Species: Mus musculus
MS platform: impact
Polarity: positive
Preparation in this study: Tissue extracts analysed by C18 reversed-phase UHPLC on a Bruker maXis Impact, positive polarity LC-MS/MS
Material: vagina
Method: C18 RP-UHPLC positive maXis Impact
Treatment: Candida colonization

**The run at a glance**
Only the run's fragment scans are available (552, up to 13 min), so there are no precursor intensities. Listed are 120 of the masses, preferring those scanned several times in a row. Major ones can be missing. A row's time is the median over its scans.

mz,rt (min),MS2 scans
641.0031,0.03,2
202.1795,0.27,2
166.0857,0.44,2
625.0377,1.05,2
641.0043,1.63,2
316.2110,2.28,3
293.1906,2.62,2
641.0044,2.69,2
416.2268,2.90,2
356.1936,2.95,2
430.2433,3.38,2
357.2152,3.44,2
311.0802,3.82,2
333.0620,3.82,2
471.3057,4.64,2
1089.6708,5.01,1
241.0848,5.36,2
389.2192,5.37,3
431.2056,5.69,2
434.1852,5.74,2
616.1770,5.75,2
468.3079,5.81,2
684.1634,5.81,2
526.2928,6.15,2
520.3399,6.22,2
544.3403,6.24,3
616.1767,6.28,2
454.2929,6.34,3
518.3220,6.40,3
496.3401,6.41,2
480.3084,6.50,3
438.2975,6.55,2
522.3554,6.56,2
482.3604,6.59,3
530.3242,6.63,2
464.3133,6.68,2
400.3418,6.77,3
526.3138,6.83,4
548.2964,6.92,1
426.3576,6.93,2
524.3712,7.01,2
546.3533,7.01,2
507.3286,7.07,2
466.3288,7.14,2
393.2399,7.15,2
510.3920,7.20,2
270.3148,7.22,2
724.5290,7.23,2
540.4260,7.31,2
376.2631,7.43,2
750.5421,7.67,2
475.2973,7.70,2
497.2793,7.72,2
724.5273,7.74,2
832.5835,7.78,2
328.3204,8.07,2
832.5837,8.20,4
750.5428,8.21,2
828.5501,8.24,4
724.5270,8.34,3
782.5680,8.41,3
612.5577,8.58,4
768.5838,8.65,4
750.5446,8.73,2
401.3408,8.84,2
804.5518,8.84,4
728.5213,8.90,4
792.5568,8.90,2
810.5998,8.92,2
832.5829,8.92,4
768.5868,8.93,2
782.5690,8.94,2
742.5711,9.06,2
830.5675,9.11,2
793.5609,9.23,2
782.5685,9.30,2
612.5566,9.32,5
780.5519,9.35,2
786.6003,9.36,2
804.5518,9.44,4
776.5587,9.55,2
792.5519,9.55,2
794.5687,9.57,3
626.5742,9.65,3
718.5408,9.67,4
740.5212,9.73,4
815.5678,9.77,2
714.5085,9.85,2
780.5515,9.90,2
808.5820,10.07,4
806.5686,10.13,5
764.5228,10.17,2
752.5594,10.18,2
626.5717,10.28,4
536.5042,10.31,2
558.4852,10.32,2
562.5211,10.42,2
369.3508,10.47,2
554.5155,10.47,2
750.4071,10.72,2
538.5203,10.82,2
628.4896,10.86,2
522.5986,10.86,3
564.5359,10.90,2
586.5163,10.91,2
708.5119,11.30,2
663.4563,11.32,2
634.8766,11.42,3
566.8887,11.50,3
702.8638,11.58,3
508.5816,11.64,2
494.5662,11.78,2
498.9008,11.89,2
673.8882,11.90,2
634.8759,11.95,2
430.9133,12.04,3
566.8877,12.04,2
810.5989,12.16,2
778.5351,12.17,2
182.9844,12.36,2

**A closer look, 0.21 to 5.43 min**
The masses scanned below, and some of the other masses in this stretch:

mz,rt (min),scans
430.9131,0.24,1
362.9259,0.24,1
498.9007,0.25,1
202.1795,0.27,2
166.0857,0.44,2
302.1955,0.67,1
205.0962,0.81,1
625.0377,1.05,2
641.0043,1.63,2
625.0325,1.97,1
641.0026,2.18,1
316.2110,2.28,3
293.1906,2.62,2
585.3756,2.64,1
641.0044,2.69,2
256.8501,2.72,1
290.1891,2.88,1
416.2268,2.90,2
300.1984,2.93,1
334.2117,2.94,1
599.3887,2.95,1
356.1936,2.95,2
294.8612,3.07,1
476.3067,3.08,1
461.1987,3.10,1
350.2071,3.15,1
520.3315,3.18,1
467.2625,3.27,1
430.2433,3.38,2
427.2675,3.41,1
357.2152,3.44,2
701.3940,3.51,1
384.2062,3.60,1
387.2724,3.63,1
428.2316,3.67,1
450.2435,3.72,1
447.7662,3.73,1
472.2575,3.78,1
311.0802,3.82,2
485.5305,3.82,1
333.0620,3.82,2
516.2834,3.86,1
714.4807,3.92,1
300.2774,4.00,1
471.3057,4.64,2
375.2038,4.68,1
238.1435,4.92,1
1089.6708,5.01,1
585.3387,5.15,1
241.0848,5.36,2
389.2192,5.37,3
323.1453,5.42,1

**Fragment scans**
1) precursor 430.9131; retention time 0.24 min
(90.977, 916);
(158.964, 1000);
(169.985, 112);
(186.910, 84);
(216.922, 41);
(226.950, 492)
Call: Reads as salt cluster ion.

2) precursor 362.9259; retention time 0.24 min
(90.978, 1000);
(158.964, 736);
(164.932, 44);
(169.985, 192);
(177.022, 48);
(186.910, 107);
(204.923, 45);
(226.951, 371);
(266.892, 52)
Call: Reads as salt cluster ion.

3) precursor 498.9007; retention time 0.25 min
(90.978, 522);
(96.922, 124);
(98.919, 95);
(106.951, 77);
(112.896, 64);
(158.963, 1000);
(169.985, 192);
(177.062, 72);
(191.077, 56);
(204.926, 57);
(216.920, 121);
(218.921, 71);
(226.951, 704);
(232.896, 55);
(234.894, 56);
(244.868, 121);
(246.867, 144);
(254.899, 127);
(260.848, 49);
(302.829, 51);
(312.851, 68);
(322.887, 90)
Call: Reads as salt cluster ion.

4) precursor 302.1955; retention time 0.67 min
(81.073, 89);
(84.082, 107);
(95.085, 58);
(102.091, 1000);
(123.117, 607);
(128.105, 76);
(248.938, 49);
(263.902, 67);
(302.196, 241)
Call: [M+H]+ of C15H27NO5; best candidate, uncertain: CC1(C)CC(OC(=O)CCC(=O)O)CC(C)(C)N1CCO.
Annotated peaks:
- 302.196 precursor
- 123.117 C9H15+
- 102.091 C5H12NO+
- 95.085 C7H11+
- 84.082 C5H10N+
Structure candidates for C15H27NO5 [M+H]+, most likely first:
- CC1(C)CC(OC(=O)CCC(=O)O)CC(C)(C)N1CCO (64%)
- CC1(C)CC(O)CC(C)(C)N1CCOC(=O)CCC(=O)O (5%)
- CCON1C(C)(C)CC(OC(=O)CCC(=O)O)CC1(C)C (4%)
- CC(O)N1C(C)(C)CC(OC(=O)CCC(=O)O)CC1(C)C (3%)
- none of these (24%)

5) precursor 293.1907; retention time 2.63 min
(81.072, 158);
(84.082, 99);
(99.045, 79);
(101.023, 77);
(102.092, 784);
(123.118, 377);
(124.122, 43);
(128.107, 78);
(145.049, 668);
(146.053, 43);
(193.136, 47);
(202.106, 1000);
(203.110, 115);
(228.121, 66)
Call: By mass alone: 128.107 C7H14NO+, 123.118 C9H15+, 102.092 C5H12NO+. No confident formula. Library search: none.

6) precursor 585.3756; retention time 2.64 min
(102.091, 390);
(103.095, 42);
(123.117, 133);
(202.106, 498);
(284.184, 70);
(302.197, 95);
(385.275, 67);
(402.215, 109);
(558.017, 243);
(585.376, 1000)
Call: C30H53N2O9+; most likely C30H52N2O9 as [M+H]+. No structure assigned.
Annotated peaks:
- 585.376 precursor
- 402.215 C19H32NO8+
- 302.197 C15H28NO5+
- 202.106 C9H16NO4+
- 123.117 C9H15+
- 102.091 C5H12NO+

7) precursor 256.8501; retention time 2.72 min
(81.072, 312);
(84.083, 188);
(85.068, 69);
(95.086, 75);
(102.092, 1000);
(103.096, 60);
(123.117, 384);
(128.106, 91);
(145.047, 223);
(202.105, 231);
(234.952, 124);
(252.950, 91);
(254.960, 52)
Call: No confident formula. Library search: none.

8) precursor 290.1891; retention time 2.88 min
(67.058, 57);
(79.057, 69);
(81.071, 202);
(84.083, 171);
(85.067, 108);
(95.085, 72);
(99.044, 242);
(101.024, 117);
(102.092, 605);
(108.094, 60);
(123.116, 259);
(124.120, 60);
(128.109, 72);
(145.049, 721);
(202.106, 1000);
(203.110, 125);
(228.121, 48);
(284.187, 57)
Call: By mass alone: 123.116 C9H15+, 102.092 C5H12NO+, 95.085 C7H11+. No confident formula. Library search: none.

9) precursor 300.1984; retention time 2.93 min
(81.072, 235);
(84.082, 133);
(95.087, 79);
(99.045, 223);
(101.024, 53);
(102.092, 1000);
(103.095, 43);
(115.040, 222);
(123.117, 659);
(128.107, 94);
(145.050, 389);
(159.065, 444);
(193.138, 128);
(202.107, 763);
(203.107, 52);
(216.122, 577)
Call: Likely magnesium adduct ion: MgC12H31NO4Na+.

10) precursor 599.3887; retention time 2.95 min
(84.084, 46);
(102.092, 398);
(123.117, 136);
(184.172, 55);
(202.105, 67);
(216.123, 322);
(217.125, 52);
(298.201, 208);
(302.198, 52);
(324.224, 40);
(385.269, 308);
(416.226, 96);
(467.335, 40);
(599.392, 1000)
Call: By mass alone: 123.117 C9H15+, 102.092 C5H12NO+. Formula candidates: C31H55N2O9+ 0.15. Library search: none.

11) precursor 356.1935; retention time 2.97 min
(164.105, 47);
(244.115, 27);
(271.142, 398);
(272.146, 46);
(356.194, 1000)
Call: C18H27N3NaO3+; most likely C18H27N3O3 as [M+Na]+. No structure assigned. Another ion of the same compound would help confirm this.
Annotated peaks:
- 356.194 precursor
- 271.142 C14H20N2NaO2+
- 164.105 C8H15NNaO+

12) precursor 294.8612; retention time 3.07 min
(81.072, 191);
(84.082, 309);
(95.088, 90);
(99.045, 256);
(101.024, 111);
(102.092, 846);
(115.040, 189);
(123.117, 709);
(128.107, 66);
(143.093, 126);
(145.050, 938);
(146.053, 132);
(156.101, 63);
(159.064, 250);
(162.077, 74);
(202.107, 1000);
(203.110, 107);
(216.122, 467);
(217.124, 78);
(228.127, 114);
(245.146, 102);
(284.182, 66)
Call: No confident formula. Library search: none.

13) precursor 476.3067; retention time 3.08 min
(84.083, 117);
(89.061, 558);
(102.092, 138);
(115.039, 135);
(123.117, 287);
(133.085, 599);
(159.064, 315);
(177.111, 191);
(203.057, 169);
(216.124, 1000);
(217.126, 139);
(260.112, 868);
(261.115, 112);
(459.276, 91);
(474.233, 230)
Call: Best ion formula, uncertain: C20H46NO11+. Another ion of the same compound would help confirm this.

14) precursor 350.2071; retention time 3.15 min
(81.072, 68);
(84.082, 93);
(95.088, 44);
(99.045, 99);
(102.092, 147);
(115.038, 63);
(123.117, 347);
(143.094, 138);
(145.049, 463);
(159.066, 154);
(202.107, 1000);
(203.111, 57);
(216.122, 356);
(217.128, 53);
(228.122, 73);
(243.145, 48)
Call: C18H28N3O4+; most likely C18H27N3O4 as [M+H]+. No structure assigned. A better scan would help confirm this.
Annotated peaks:
- 228.122 C11H18NO4+
- 216.122 C10H18NO4+
- 202.107 C9H16NO4+
- 159.066 C7H11O4+
- 145.049 C6H9O4+
- 123.117 C9H15+
- 102.092 C5H12NO+
- 99.045 C5H7O2+
Structure candidates for C18H27N3O4 [M+H]+, most likely first:
- Leu-Ala-Phe, CC(C)CC(N)C(=O)NC(C)C(=O)NC(Cc1ccccc1)C(=O)O (6%)
- Phe-Ala-Ile, CCC(C)C(NC(=O)C(C)NC(=O)C(N)Cc1ccccc1)C(=O)O (6%)
- Phe-Ile-Ala, CCC(C)C(NC(=O)C(N)Cc1ccccc1)C(=O)NC(C)C(=O)O (4%)
- Ala-Phe-Leu, CC(C)CC(NC(=O)C(Cc1ccccc1)NC(=O)C(C)N)C(=O)O (4%)
- Phe-Leu-Ala, CC(C)CC(NC(=O)C(N)Cc1ccccc1)C(=O)NC(C)C(=O)O (4%)
- none of these (76%)

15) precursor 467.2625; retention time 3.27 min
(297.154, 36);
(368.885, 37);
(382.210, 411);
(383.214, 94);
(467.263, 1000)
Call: Best ion formula, uncertain: C24H36N4NaO4+.
Annotated peaks:
- 467.263 precursor
- 382.210 C20H29N3NaO3+
Structure candidates for C24H36N4O4 [M+Na]+, most likely first:
- CCCNC(=O)N(C)CC1Oc2ncc(C3=CCCC3)cc2C(=O)N(C(C)CO)CC1C (7%)
- CC(C)NC(=O)N1CCC(CC(=O)O)C(CCN2CC3CC(C2)c2cccc(=O)n2C3)C1 (4%)
- none of these (89%)

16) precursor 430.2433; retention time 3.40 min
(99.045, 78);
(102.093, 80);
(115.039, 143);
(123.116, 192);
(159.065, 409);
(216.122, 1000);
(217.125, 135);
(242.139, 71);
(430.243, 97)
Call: Likely COC(=O)CCC(=O)OCCN1C(C)(C)CC(OC(=O)CCC(=O)OC)CC1(C)C (C21H35NO8, [M+H]+). Likely class: Carboxylic acids and derivatives.
Annotated peaks:
- 430.243 precursor
- 242.139 C12H20NO4+
- 216.122 C10H18NO4+
- 159.065 C7H11O4+ (*CCOC(=O)CCC(=O)OC)
- 123.116 C9H15+
- 115.039 C5H7O3+ (*C(=O)CCC(=O)OC)
Structure candidates for C21H35NO8 [M+H]+, most likely first:
- COC(=O)CCC(=O)OCCN1C(C)(C)CC(OC(=O)CCC(=O)OC)CC1(C)C (78%)
- none of these (22%)

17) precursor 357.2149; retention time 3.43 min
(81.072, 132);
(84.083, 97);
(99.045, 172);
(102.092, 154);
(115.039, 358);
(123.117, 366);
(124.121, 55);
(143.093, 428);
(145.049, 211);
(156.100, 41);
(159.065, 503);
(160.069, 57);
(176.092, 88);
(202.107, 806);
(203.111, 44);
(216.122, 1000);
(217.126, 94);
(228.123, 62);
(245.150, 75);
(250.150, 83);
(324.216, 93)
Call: Likely magnesium adduct ion: MgC17H34N2O2Cl+.

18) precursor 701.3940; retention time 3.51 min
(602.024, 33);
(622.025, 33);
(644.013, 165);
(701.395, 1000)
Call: Best ion formula, uncertain: C30H62NaO16+. Another ion of the same compound would help confirm this.

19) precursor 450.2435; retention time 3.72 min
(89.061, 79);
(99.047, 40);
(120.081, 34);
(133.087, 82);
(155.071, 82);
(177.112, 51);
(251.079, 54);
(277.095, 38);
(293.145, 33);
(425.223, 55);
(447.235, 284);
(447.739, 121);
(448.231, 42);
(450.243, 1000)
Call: By mass alone: 155.071 C8H11O3+, 133.087 C6H13O3+, 120.081 C8H10N+. No confident formula. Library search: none.

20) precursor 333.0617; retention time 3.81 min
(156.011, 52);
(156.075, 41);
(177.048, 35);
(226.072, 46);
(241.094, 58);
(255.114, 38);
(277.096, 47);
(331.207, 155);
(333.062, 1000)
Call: The ion is C12H14N4NaO4S+. A better scan would help confirm this.

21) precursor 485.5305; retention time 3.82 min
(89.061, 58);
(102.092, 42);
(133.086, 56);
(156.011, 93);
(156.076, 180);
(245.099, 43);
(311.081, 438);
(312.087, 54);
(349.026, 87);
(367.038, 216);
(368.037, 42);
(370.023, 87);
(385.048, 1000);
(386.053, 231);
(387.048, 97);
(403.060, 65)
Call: Reads as inorganic or metal-containing ion. A better scan would help confirm this.

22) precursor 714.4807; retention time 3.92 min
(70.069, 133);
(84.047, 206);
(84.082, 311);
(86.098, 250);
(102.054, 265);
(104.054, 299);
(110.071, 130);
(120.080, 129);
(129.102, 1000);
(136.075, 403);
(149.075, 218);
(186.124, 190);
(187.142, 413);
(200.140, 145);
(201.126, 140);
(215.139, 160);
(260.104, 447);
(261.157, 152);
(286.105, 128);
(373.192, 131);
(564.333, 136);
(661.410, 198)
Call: By mass alone: 110.071 C5H8N3+, 102.054 C4H8NO2+. No confident formula. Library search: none.

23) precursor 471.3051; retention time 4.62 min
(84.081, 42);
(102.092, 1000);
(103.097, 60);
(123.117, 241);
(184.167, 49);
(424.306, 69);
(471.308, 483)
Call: C24H43N2O7+; most likely C24H42N2O7 as [M+H]+. No structure assigned.
Annotated peaks:
- 471.308 precursor
- 123.117 C9H15+
- 102.092 C5H12NO+
- 84.081 C5H10N+

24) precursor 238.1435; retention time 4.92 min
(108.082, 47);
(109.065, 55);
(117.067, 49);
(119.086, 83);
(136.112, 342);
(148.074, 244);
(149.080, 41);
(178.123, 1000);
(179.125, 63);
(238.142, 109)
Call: C13H20NO3+; most likely C13H19NO3 as [M+H]+. No structure assigned.
Annotated peaks:
- 238.142 precursor
- 178.123 C11H16NO+
- 136.112 C9H14N+
- 119.086 C9H11+
- 109.065 C7H9O+

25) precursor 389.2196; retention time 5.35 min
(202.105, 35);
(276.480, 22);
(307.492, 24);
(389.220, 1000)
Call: Best ion formula, uncertain: C23H30N2NaO2+. A better scan would help confirm this.

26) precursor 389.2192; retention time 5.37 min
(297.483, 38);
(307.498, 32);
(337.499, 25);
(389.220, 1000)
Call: Best ion formula, uncertain: C21H25N8+. A better scan would help confirm this.

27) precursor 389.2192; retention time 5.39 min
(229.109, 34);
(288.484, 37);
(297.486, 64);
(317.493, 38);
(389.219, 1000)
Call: Best ion formula, uncertain: C23H30N2NaO2+. A better scan would help confirm this.

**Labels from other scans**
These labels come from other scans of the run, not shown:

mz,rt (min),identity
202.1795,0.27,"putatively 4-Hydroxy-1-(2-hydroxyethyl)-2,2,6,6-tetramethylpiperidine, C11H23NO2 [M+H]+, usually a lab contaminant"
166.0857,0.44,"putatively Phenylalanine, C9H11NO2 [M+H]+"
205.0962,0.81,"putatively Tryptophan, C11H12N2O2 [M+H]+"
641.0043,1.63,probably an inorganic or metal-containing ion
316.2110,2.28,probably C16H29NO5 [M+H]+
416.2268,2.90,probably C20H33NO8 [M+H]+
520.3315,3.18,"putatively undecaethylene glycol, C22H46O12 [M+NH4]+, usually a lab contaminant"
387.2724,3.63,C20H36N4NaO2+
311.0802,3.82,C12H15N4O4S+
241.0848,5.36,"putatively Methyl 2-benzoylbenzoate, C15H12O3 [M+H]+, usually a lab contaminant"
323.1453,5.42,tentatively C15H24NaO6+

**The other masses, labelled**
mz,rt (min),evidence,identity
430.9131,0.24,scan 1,probably a salt cluster ion
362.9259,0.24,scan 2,probably a salt cluster ion
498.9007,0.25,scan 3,probably a salt cluster ion
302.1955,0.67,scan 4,"tentatively CC1(C)CC(OC(=O)CCC(=O)O)CC(C)(C)N1CCO, C15H27NO5 [M+H]+, usually a lab contaminant"
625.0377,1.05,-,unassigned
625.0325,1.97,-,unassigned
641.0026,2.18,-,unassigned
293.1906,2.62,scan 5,unassigned
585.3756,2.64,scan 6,probably C30H52N2O9 [M+H]+
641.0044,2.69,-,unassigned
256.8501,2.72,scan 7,unassigned
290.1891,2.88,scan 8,unassigned
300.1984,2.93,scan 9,probably a magnesium adduct ion
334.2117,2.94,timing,probably [M+H]+ of the molecule that gives 356.1936 (C18H27N3O3)
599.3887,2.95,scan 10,unassigned
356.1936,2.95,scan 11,probably C18H27N3O3 [M+Na]+
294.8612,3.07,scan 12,unassigned
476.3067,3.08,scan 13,tentatively C20H46NO11+
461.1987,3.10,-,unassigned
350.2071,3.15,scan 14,probably C18H27N3O4 [M+H]+
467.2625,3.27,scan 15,tentatively C24H36N4NaO4+
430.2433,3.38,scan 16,"likely COC(=O)CCC(=O)OCCN1C(C)(C)CC(OC(=O)CCC(=O)OC)CC1(C)C, C21H35NO8 [M+H]+, usually a lab contaminant"
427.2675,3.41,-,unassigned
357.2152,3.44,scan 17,probably a magnesium adduct ion
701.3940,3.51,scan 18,tentatively C30H62NaO16+
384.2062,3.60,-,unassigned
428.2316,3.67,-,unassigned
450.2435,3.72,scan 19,unassigned
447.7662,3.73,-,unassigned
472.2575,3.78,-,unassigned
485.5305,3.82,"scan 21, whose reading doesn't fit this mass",unassigned
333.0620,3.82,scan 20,probably C12H14N4NaO4S+
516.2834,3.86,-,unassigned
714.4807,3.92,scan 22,unassigned
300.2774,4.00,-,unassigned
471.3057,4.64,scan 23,probably C24H42N2O7 [M+H]+
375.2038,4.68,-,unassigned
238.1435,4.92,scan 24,probably C13H19NO3 [M+H]+
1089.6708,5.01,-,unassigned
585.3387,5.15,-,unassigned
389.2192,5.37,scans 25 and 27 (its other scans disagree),tentatively C23H30N2NaO2+

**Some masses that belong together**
- At 2.95 min, 2 masses probably come from one molecule, C18H27N3O3: 356.1936 [M+Na]+ and 334.2117 [M+H]+.